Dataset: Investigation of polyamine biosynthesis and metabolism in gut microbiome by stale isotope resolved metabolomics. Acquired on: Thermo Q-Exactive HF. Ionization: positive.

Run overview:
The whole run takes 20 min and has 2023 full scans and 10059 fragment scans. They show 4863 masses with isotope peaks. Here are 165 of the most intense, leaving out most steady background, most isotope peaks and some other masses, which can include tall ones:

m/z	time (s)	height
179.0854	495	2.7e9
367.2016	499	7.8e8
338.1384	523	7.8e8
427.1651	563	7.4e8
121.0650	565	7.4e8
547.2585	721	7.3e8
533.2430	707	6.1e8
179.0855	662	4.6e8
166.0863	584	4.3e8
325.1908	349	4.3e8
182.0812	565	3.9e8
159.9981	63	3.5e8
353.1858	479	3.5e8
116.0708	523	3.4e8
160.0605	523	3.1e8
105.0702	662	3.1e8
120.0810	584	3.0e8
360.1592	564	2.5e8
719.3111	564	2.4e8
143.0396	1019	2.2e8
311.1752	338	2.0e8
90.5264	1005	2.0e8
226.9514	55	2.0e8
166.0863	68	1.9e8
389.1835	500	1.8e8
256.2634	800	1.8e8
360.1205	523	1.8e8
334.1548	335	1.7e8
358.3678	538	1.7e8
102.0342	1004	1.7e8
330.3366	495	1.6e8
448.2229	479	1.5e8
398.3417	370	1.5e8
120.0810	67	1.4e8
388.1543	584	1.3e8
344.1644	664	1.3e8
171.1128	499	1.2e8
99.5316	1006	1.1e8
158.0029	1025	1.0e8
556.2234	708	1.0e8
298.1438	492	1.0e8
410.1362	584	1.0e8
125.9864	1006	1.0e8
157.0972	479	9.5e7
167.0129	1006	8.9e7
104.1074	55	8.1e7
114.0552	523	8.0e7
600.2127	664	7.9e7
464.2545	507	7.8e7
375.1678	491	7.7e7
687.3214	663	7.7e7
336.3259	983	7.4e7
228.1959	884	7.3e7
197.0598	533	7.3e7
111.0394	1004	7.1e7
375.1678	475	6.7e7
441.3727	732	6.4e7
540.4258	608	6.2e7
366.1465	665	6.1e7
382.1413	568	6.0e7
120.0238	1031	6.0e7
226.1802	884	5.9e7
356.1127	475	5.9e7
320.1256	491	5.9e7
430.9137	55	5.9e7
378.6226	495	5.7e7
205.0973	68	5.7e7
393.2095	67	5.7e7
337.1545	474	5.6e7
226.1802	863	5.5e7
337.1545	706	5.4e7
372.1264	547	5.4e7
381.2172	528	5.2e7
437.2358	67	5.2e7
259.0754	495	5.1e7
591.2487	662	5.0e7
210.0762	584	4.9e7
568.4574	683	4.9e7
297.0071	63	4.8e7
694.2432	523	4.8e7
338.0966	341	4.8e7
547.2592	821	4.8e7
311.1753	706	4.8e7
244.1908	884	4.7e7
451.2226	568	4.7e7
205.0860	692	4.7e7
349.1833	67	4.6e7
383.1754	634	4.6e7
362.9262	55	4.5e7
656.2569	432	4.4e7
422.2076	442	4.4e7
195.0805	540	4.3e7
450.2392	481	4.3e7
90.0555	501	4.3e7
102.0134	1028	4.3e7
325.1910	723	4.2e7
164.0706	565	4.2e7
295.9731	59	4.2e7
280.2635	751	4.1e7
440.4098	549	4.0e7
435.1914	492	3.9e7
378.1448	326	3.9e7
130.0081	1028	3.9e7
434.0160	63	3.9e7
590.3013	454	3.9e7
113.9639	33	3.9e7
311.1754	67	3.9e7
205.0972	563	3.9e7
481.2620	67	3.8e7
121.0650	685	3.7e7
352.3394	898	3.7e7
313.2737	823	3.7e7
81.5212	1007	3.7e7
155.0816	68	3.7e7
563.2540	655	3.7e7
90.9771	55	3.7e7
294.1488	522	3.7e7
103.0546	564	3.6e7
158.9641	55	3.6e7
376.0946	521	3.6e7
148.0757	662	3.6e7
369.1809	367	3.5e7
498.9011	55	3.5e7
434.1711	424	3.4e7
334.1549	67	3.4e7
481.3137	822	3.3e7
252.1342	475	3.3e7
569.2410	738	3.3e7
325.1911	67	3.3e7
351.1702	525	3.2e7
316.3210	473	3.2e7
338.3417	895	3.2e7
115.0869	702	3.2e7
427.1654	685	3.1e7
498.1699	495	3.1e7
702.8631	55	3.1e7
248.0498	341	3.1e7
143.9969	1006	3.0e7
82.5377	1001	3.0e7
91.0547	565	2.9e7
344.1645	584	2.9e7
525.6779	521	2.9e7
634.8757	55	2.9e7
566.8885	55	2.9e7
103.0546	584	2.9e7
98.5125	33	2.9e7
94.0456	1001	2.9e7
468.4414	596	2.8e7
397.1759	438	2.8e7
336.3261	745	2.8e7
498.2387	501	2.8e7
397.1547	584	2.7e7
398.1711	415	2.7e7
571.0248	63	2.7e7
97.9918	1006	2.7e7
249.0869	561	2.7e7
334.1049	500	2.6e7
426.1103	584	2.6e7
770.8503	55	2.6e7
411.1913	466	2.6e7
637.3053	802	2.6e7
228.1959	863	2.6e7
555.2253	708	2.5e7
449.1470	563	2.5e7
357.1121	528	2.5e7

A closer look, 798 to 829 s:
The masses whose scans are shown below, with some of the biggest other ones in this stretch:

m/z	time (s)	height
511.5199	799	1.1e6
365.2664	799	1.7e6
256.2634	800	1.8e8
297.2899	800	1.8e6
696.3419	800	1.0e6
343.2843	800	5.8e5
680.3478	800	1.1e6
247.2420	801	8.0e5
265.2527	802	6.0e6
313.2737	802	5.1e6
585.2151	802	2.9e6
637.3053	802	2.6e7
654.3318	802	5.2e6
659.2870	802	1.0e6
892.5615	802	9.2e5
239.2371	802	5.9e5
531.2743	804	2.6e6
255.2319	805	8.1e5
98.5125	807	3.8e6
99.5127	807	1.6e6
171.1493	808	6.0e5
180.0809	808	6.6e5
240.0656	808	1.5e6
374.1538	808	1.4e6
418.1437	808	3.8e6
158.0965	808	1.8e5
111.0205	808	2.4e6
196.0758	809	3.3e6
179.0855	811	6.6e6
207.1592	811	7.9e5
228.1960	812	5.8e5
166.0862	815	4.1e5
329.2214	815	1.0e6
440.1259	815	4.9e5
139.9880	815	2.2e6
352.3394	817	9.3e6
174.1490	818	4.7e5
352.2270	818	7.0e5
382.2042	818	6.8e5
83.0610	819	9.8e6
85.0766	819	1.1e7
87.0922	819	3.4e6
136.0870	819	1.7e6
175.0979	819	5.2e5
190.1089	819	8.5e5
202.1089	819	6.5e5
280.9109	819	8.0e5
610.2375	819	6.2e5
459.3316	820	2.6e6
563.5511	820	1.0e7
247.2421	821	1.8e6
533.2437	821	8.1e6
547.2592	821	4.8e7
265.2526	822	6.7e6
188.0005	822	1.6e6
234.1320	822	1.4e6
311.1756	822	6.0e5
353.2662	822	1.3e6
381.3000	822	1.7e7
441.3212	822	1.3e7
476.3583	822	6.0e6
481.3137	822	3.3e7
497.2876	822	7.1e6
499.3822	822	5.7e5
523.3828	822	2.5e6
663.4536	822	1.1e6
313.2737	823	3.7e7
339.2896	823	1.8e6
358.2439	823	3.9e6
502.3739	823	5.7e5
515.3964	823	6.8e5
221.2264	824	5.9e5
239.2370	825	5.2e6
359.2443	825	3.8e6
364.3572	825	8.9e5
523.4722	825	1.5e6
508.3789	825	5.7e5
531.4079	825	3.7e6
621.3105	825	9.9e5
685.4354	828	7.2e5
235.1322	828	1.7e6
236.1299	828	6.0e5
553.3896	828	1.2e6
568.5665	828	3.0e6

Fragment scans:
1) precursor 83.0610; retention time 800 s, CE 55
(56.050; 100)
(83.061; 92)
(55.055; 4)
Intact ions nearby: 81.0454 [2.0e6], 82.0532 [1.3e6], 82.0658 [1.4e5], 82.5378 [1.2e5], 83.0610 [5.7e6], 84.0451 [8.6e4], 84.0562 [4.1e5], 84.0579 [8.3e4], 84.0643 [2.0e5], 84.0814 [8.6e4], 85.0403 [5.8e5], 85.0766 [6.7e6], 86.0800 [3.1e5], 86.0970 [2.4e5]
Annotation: Ion C4H7N2+, likely [M+H]+ of C4H6N2; structure open. Estimated probability 0.83.
Peak assignments: 83.061 C4H7N2+ precursor; 56.050 C3H6N+ (HCN lost)
Ranked candidates for C4H6N2 [M+H]+: Fomepizole, Cc1cn[nH]c1: 29%; 4-methylimidazole, Cc1cnc[nH]1: 8%; 1-Methylimidazole, Cn1ccnc1: 8%; 2-Methylimidazole, Cc1ncc[nH]1: 4%; other: 51%

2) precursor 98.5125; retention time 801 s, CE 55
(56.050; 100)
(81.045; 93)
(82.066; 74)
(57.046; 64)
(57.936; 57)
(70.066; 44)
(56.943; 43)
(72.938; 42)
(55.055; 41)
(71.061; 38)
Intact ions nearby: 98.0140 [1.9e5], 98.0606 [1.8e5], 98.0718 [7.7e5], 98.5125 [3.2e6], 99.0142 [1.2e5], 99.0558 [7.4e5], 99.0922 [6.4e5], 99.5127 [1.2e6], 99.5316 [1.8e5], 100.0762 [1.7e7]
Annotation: No annotation.

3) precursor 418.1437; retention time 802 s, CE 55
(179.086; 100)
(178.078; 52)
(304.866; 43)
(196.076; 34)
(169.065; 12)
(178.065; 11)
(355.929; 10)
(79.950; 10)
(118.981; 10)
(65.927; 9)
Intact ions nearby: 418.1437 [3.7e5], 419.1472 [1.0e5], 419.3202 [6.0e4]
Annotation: Ion C28H20NO3+, likely [M+H]+ of C28H19NO3; structure open. Estimated probability 0.81.
Peak assignments: 196.076 C13H10NO+; 179.086 C14H11+; 178.078 C14H10+•; 178.065 C13H8N+; 169.065 C12H9O+

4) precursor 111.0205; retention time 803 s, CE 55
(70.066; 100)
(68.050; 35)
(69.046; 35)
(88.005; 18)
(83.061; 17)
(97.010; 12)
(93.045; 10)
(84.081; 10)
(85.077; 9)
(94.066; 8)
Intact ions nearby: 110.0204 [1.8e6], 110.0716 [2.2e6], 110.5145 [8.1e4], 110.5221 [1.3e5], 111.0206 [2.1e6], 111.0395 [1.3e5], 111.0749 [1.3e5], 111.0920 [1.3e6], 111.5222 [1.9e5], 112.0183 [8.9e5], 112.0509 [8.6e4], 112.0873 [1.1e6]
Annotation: No annotation.

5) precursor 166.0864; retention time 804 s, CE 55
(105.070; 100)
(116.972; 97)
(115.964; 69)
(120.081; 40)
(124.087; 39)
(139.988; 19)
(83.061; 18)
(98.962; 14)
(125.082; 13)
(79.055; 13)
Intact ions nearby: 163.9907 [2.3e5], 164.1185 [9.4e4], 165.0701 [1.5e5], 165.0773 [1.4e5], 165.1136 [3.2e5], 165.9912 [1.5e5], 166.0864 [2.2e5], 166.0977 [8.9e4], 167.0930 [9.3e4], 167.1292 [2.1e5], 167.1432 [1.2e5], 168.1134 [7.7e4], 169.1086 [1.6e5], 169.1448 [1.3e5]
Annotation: Ion C9H12NO2+, likely [M+H]+ of C9H11NO2; structure open. The spectrum may be mixed.

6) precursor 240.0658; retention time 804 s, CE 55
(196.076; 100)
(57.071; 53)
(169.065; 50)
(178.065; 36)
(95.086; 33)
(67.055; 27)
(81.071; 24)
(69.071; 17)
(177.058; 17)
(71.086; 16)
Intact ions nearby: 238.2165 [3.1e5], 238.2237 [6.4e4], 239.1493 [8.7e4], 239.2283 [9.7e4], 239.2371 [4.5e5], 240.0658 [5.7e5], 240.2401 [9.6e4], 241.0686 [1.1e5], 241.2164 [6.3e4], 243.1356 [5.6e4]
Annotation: Ion C14H10NO3+, likely [M+H]+ of C14H9NO3; structure open.

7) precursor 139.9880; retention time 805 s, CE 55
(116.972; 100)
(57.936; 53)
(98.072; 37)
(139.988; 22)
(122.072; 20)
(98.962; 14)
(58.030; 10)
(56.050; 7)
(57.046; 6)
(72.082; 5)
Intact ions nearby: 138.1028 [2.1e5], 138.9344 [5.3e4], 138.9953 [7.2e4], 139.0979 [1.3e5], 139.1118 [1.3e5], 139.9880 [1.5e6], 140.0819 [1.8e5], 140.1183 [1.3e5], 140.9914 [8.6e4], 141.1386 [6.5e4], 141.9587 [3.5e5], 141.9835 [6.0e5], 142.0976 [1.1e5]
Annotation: Unknown.

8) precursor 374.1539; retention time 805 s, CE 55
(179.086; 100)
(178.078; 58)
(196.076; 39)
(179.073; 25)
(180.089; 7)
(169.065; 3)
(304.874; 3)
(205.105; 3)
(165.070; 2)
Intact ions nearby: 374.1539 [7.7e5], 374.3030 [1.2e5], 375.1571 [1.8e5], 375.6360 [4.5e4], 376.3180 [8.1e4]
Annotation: Ranked ion formulas (unconfirmed): C19H24N3O3S+, score 0.27.

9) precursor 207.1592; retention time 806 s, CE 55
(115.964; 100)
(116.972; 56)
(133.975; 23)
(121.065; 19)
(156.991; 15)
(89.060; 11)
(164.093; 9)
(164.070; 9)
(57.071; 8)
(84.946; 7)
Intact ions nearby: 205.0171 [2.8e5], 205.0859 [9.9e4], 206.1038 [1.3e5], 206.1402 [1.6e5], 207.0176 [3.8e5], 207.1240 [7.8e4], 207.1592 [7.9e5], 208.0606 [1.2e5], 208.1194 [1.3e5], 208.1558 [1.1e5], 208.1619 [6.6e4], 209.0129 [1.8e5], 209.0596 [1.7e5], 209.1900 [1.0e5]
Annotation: Best ion formula, uncertain: C10H23O4+. The call may need more than this one scan. Much of the strong signal is not assigned to this ion.

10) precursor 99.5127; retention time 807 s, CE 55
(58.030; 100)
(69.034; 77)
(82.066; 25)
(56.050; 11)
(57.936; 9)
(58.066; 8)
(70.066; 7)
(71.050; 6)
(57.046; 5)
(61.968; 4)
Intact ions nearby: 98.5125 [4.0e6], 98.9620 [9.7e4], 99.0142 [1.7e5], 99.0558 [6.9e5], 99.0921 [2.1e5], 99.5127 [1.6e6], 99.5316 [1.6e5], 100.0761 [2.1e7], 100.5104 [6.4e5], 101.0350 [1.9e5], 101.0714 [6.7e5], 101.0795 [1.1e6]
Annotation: Not annotated. The spectrum may be mixed.

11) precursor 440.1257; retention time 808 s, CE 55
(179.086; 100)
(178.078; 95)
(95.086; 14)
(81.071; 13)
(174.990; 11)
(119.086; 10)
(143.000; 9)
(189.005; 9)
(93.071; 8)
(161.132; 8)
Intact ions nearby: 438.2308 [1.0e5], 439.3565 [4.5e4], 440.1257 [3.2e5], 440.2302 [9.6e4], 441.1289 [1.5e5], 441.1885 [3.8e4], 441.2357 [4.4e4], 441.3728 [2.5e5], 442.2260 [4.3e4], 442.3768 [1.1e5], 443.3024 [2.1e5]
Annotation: Ion C28H19NNaO3+, likely [M+Na]+ of C28H19NO3; structure open. Another ion of the same compound would help confirm this. Estimated probability 0.78.
Peak assignments: 179.086 C14H11+; 178.078 C14H10+•; 93.071 C7H9+; 81.071 C6H9+

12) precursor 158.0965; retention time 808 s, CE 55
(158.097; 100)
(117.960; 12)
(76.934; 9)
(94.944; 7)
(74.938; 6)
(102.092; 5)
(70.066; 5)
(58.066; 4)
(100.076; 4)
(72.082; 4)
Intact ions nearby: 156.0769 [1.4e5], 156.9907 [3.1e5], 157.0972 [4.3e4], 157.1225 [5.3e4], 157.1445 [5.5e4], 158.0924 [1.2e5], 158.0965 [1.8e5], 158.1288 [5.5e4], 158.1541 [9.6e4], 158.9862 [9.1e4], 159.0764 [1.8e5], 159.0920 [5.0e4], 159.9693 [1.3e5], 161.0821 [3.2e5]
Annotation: Best ion formula, uncertain: C11H12N+. The call may need more than this one scan. The spectrum may be mixed.

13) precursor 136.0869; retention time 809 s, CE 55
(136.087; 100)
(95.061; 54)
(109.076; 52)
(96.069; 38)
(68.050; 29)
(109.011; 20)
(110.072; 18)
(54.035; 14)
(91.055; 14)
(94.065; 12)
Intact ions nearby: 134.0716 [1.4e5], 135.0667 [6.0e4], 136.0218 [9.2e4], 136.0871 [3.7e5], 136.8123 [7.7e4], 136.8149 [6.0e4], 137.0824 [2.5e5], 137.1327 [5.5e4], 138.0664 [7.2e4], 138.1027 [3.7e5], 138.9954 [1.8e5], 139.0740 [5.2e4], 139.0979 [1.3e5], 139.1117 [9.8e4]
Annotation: Composition C7H10N3+; not identified further. Estimated probability 1.00.
Peak assignments: 136.087 C7H10N3+ precursor; 110.072 C5H8N3+ (C2H2 lost); 109.076 C6H9N2+ (HCN lost); 95.061 C5H7N2+ (C2H3N lost); 94.065 C6H8N+ (CH2N2 lost); 68.050 C4H6N+ (C3H4N2 lost); 54.035 C3H4N+ (C4H6N2 lost)

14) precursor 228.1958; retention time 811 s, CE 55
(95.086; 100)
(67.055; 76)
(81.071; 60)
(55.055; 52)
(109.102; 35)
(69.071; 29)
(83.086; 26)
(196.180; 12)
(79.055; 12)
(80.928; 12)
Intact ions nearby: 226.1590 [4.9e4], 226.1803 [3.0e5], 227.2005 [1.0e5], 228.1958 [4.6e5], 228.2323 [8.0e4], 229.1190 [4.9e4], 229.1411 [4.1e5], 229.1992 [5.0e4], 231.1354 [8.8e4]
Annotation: Composition C13H26NO2+; not identified further. Estimated probability 1.00.
Peak assignments: 109.102 C8H13+ (C5H13NO2 lost); 95.086 C7H11+ (C6H15NO2 lost); 83.086 C6H11+ (C7H15NO2 lost); 81.071 C6H9+ (C7H17NO2 lost); 79.055 C6H7+; 69.071 C5H9+ (C8H17NO2 lost); 67.055 C5H7+ (C8H19NO2 lost); 55.055 C4H7+ (C9H19NO2 lost)

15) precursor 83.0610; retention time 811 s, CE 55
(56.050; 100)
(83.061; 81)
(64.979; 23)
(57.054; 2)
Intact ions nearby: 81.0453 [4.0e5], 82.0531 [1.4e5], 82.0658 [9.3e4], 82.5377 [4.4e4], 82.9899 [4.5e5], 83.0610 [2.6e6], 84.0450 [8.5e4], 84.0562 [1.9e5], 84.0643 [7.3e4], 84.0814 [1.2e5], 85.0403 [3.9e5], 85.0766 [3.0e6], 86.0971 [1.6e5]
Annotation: Ion C4H7N2+, likely [M+H]+ of C4H6N2; structure open. Estimated probability 0.82.
Peak assignments: 83.061 C4H7N2+ precursor; 56.050 C3H6N+ (HCN lost)
Ranked candidates for C4H6N2 [M+H]+: Fomepizole, Cc1cn[nH]c1: 29%; 4-methylimidazole, Cc1cnc[nH]1: 8%; 1-Methylimidazole, Cn1ccnc1: 8%; 2-Methylimidazole, Cc1ncc[nH]1: 4%; other: 51%

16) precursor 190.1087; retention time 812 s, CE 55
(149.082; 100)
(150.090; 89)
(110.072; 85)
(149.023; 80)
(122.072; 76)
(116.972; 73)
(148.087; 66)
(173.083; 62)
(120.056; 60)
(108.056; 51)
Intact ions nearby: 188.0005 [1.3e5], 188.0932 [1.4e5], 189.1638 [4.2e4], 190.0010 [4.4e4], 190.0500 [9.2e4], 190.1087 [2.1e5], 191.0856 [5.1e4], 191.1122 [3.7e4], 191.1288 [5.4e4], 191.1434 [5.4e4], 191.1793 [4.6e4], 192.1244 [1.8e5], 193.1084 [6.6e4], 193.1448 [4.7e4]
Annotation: Composition C9H12N5+; not identified further. Estimated probability 0.93.
Peak assignments: 173.083 C9H9N4+ (NH3 lost); 150.090 C7H10N4+•; 149.082 C7H9N4+ (C2H3N lost); 148.087 C8H10N3+ (CH2N2 lost); 122.072 C6H8N3+ (C3H4N2 lost); 120.056 C6H6N3+ (C3H6N2 lost); 110.072 C5H8N3+ (C4H4N2 lost); 108.056 C5H6N3+ (C4H6N2 lost)

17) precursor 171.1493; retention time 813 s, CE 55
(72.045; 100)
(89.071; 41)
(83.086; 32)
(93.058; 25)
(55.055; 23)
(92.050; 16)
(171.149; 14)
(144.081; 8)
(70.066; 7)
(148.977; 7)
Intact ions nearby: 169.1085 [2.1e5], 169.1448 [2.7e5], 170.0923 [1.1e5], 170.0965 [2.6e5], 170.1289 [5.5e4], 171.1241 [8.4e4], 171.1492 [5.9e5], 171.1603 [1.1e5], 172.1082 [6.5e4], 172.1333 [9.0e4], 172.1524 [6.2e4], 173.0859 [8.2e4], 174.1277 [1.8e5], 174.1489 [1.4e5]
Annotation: Ion C9H19N2O+, likely [M+H]+ of C9H18N2O; structure open. Estimated probability 0.87.
Peak assignments: 171.149 C9H19N2O+ precursor; 93.058 C6H7N+•; 92.050 C6H6N+; 89.071 C3H9N2O+ (C6H10 lost); 83.086 C6H11+ (C3H8N2O lost); 72.045 C3H6NO+ (C6H13N lost); 70.066 C4H8N+ (C5H11NO lost); 55.055 C4H7+ (C5H12N2O lost)
Ranked candidates for C9H18N2O [M+H]+: 3-Cyclohexyl-1,1-dimethylurea, CN(C)C(=O)NC1CCCCC1: 17%; other: 83%

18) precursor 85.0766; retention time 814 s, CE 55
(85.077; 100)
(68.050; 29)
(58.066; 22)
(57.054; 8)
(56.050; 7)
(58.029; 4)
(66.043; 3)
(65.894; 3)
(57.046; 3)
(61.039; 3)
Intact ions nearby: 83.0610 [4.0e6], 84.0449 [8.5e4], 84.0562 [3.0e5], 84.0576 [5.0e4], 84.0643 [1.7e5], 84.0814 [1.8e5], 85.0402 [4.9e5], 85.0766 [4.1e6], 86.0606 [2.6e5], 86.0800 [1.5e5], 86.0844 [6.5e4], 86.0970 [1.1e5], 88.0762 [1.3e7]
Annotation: Mass differences fit NH3 to 68.050, HCN to 58.066, C2H4 to 57.046.

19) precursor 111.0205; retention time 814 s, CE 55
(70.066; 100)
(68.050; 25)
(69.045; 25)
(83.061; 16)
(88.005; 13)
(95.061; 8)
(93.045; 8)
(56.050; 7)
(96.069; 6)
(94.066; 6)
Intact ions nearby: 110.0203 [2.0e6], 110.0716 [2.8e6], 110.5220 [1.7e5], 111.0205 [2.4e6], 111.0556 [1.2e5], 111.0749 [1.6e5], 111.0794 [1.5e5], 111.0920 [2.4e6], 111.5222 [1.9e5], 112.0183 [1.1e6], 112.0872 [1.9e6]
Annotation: Not annotated. The spectrum may be mixed.

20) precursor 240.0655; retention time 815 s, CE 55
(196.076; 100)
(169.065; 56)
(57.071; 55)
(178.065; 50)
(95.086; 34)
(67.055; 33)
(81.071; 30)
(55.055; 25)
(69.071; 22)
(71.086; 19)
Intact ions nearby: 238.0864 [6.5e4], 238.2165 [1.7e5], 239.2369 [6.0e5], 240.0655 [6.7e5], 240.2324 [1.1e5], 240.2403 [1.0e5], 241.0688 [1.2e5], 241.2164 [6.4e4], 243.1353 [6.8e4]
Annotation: Ion C14H10NO3+, likely [M+H]+ of C14H9NO3; structure open.

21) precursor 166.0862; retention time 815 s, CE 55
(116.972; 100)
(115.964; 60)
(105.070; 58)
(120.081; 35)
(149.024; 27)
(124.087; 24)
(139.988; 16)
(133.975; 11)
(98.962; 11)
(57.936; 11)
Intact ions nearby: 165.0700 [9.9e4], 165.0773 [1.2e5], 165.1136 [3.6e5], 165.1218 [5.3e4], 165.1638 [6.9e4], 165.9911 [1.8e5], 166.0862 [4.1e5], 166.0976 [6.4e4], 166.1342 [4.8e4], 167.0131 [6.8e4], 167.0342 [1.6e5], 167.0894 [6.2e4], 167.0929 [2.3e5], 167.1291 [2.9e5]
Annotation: Ion C9H12NO2+, likely [M+H]+ of C9H11NO2; structure open. Much of the strong signal is not assigned to this ion.

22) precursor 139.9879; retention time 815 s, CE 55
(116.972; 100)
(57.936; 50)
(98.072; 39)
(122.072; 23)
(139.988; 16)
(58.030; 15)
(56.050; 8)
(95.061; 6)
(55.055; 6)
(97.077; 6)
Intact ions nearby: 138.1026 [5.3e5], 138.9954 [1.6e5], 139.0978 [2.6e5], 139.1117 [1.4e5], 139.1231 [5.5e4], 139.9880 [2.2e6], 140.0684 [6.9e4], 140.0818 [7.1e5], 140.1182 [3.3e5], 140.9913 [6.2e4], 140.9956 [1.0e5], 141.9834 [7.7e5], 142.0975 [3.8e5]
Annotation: No annotation.

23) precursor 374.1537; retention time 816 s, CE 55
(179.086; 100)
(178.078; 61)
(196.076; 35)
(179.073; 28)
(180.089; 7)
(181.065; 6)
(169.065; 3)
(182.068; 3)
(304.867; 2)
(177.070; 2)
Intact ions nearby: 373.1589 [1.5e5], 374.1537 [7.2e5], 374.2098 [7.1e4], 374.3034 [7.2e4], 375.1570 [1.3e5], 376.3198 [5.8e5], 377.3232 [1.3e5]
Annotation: Ranked ion formulas (unconfirmed): C19H24N3O3S+, score 0.70. The first would be C19H23N3O3S as [M+H]+.

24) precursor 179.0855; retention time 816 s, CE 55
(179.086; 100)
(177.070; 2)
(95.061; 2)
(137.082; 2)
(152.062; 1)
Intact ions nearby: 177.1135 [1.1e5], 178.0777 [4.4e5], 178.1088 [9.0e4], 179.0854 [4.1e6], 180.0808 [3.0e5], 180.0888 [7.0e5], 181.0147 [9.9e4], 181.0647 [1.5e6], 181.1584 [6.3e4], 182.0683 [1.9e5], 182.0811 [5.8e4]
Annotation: Composition C14H11+; not identified further. Possibly formed in the source.

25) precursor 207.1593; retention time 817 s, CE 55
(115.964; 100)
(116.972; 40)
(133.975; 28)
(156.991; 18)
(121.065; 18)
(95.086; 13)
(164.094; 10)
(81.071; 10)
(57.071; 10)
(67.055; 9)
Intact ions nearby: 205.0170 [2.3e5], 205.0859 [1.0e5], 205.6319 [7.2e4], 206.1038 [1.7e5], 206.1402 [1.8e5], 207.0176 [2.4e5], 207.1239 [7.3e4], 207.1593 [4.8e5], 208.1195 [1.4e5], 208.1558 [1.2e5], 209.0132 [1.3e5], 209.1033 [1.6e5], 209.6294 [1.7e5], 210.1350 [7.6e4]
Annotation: Best ion formula, uncertain: C10H23O4+. The call may need more than this one scan. Much of the strong signal is not assigned to this ion.

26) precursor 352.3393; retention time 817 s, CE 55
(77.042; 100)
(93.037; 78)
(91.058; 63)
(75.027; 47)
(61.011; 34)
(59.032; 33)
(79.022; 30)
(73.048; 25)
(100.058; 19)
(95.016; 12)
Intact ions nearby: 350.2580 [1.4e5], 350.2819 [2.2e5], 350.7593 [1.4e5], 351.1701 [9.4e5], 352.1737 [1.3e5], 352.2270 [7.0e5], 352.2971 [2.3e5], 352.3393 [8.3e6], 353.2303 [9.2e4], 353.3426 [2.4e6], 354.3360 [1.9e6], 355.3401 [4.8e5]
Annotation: Unassigned.

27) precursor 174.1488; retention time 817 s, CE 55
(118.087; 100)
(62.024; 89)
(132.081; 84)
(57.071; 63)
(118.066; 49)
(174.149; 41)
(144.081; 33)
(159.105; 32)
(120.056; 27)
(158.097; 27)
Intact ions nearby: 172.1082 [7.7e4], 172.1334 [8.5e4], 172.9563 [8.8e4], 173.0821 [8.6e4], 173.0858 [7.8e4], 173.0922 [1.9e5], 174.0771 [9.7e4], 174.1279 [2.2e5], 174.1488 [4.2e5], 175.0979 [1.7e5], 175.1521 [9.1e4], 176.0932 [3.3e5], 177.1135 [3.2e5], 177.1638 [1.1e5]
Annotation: Composition C9H20NO2+; not identified further.

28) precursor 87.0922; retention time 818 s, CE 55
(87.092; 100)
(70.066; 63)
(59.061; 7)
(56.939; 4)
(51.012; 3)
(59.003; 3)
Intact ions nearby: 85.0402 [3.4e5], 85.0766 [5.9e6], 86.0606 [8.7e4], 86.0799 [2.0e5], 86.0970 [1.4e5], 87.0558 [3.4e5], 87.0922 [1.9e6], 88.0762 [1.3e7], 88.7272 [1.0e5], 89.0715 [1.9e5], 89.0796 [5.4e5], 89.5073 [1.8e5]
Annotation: Mass differences fit NH3 to 70.066, C2H4 to 59.061. Fragments with one fitting formula: 70.066 C4H8N+.

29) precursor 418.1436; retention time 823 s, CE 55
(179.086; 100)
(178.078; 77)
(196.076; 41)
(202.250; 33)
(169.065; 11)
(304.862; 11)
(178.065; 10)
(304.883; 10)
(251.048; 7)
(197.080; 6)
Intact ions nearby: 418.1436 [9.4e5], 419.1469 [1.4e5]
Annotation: Ion C28H20NO3+, likely [M+H]+ of C28H19NO3; structure open. Estimated probability 0.81.
Peak assignments: 196.076 C13H10NO+; 179.086 C14H11+; 178.078 C14H10+•; 178.065 C13H8N+; 169.065 C12H9O+

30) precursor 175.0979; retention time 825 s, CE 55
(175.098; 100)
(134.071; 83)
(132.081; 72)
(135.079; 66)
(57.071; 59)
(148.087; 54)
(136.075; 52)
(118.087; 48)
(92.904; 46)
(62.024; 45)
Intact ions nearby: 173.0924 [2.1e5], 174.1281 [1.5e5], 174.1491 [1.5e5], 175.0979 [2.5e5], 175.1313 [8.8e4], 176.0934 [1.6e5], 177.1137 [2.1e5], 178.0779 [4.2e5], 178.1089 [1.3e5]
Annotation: Best ion formula, uncertain: C9H11N4+.

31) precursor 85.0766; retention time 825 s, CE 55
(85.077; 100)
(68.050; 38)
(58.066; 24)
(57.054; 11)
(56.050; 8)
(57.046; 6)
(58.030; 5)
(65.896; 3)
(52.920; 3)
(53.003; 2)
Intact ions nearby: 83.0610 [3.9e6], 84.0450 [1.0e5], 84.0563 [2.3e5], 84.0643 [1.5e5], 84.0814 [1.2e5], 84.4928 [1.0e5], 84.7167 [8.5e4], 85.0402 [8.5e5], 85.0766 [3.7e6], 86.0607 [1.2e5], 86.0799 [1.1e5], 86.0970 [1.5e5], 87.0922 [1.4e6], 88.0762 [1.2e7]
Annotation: Ion C4H9N2+, likely [M+H]+ of C4H8N2; structure open. Estimated probability 0.84.
Peak assignments: 85.077 C4H9N2+ precursor; 68.050 C4H6N+ (NH3 lost); 58.066 C3H8N+ (HCN lost); 57.046 C2H5N2+ (C2H4 lost); 56.050 C3H6N+ (CH3N lost)

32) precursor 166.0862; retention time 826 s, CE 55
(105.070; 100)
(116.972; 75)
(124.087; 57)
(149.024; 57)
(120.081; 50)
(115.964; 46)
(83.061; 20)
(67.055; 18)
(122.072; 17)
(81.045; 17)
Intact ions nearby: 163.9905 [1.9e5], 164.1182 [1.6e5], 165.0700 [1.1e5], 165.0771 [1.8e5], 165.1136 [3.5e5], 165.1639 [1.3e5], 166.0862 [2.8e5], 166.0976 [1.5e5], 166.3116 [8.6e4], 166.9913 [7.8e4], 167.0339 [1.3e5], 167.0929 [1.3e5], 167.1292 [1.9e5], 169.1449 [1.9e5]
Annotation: Ion C9H12NO2+, likely [M+H]+ of C9H11NO2; structure open.

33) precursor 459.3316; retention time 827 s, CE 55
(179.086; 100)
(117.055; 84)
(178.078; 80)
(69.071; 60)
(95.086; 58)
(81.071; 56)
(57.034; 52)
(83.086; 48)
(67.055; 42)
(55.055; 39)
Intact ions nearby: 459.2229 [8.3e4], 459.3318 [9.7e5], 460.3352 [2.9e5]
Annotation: Best ion formula, uncertain: C25H47O7+. Another ion of the same compound would help confirm this. Estimated probability 0.85.
Peak assignments: 179.086 C14H11+; 178.078 C14H10+•; 117.055 C5H9O3+; 95.086 C7H11+; 83.086 C6H11+; 81.071 C6H9+; 69.071 C5H9+; 67.055 C5H7+; 57.034 C3H5O+; 55.055 C4H7+

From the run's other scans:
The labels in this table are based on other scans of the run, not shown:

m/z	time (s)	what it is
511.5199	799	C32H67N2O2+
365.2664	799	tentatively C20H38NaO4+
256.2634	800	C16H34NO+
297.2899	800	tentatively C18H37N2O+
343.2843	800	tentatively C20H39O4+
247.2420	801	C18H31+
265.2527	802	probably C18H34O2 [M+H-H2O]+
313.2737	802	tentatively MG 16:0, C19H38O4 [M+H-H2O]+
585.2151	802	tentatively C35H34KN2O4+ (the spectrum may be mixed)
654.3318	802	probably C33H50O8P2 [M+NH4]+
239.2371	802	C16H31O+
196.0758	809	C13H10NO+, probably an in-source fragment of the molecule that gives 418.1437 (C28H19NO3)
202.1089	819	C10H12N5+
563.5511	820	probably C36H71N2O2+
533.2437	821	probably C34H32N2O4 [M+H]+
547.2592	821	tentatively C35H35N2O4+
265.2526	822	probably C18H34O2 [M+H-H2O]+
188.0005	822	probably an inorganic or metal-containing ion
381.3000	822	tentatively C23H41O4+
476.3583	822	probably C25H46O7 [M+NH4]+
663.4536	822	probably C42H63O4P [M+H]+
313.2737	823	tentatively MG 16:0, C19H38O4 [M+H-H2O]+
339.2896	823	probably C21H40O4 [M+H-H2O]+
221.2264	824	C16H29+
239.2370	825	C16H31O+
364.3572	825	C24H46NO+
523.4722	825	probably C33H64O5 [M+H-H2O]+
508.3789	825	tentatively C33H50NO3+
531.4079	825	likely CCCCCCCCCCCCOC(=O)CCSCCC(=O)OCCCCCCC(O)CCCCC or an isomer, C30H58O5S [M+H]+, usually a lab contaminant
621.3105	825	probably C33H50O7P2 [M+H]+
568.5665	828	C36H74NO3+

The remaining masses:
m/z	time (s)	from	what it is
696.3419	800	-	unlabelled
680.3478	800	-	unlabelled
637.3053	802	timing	probably [M+H]+ of the molecule that gives 654.3318 (C33H50O8P2)
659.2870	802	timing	probably [M+Na]+ of the molecule that gives 654.3318 (C33H50O8P2)
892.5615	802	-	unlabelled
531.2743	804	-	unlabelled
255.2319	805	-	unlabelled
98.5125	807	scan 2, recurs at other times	unlabelled (perhaps background, or a peak's tail)
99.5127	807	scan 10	unlabelled
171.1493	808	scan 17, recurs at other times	probably C9H18N2O [M+H]+ (perhaps background, or a peak's tail)
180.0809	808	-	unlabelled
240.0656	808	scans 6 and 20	probably C14H9NO3 [M+H]+
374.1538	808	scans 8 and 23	unlabelled
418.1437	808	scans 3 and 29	probably C28H19NO3 [M+H]+
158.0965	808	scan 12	tentatively C11H12N+ (the spectrum may be mixed)
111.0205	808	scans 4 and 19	unlabelled
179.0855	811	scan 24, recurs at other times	probably C14H11+ (perhaps background, or a peak's tail)
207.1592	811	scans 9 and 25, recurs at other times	tentatively C10H23O4+ (the spectrum may be mixed) (perhaps background, or a peak's tail)
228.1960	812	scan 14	C13H26NO2+
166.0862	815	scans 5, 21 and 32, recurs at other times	probably C9H11NO2 [M+H]+ (the spectrum may be mixed) (perhaps background, or a peak's tail)
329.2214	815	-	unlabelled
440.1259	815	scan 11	probably C28H19NO3 [M+Na]+
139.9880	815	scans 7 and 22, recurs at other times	unlabelled (perhaps background, or a peak's tail)
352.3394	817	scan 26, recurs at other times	unlabelled (perhaps background, or a peak's tail)
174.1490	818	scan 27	probably C9H20NO2+
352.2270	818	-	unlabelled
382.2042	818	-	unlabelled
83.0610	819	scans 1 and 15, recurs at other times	probably C4H6N2 [M+H]+ (perhaps background, or a peak's tail)
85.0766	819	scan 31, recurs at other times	probably C4H8N2 [M+H]+ (perhaps background, or a peak's tail)
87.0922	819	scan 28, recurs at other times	unlabelled (perhaps background, or a peak's tail)
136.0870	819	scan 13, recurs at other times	C7H10N3+ (perhaps background, or a peak's tail)
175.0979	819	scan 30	tentatively C9H11N4+
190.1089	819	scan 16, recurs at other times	C9H12N5+ (perhaps background, or a peak's tail)
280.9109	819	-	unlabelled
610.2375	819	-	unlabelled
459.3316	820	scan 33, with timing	probably [M+H]+ of the molecule that gives 476.3583 (C25H46O7)
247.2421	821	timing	probably [M+H-2H2O]+ of the molecule that gives 265.2526 (C18H34O2)
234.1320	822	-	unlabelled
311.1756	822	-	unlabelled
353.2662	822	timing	probably [M+Na]+ of the molecule that gives 313.2737 (tentatively MG 16:0)
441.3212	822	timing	probably [M+H-H2O]+ of the molecule that gives 476.3583 (C25H46O7)
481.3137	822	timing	probably [M+Na]+ of the molecule that gives 476.3583 (C25H46O7)
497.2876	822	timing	probably [M+K]+ of the molecule that gives 476.3583 (C25H46O7)
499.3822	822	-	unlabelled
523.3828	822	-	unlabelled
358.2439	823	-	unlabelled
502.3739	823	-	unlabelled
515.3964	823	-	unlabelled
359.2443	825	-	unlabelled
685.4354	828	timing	probably [M+Na]+ of the molecule that gives 663.4536 (C42H63O4P)
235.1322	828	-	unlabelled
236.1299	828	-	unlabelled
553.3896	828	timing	probably [M+Na]+ of the molecule that gives 531.4079 (likely CCCCCCCCCCCCOC(=O)CCSCCC(=O)OCCCCCCC(O)CCCCC or an isomer), usually a lab contaminant

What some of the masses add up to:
- At 802 s, 3 masses probably come from one molecule, C33H50O8P2: 654.3318 [M+NH4]+, 637.3053 [M+H]+ and 659.2870 [M+Na]+.
- At 808 s, 2 masses probably come from one molecule, C28H19NO3: 418.1437 [M+H]+ and 196.0758 fragment.
- At 822 s, 2 masses probably come from one molecule, C18H34O2: 265.2526 [M+H-H2O]+ and 247.2421 [M+H-2H2O]+.
- At 822 s, 5 masses probably come from one molecule, C25H46O7: 476.3583 [M+NH4]+, 459.3316 [M+H]+, 481.3137 [M+Na]+, 497.2876 [M+K]+ and 441.3212 [M+H-H2O]+.
- At 822 s, 2 masses probably come from one molecule, C42H63O4P: 663.4536 [M+H]+ and 685.4354 [M+Na]+.
- At 823 s, 2 masses probably come from one molecule, tentatively MG 16:0 (C19H38O4): 313.2737 [M+H-H2O]+ and 353.2662 [M+Na]+.
- At 825 s, 2 masses probably come from one molecule, likely CCCCCCCCCCCCOC(=O)CCSCCC(=O)OCCCCCCC(O)CCCCC or an isomer (C30H58O5S), usually a lab contaminant: 531.4079 [M+H]+ and 553.3896 [M+Na]+.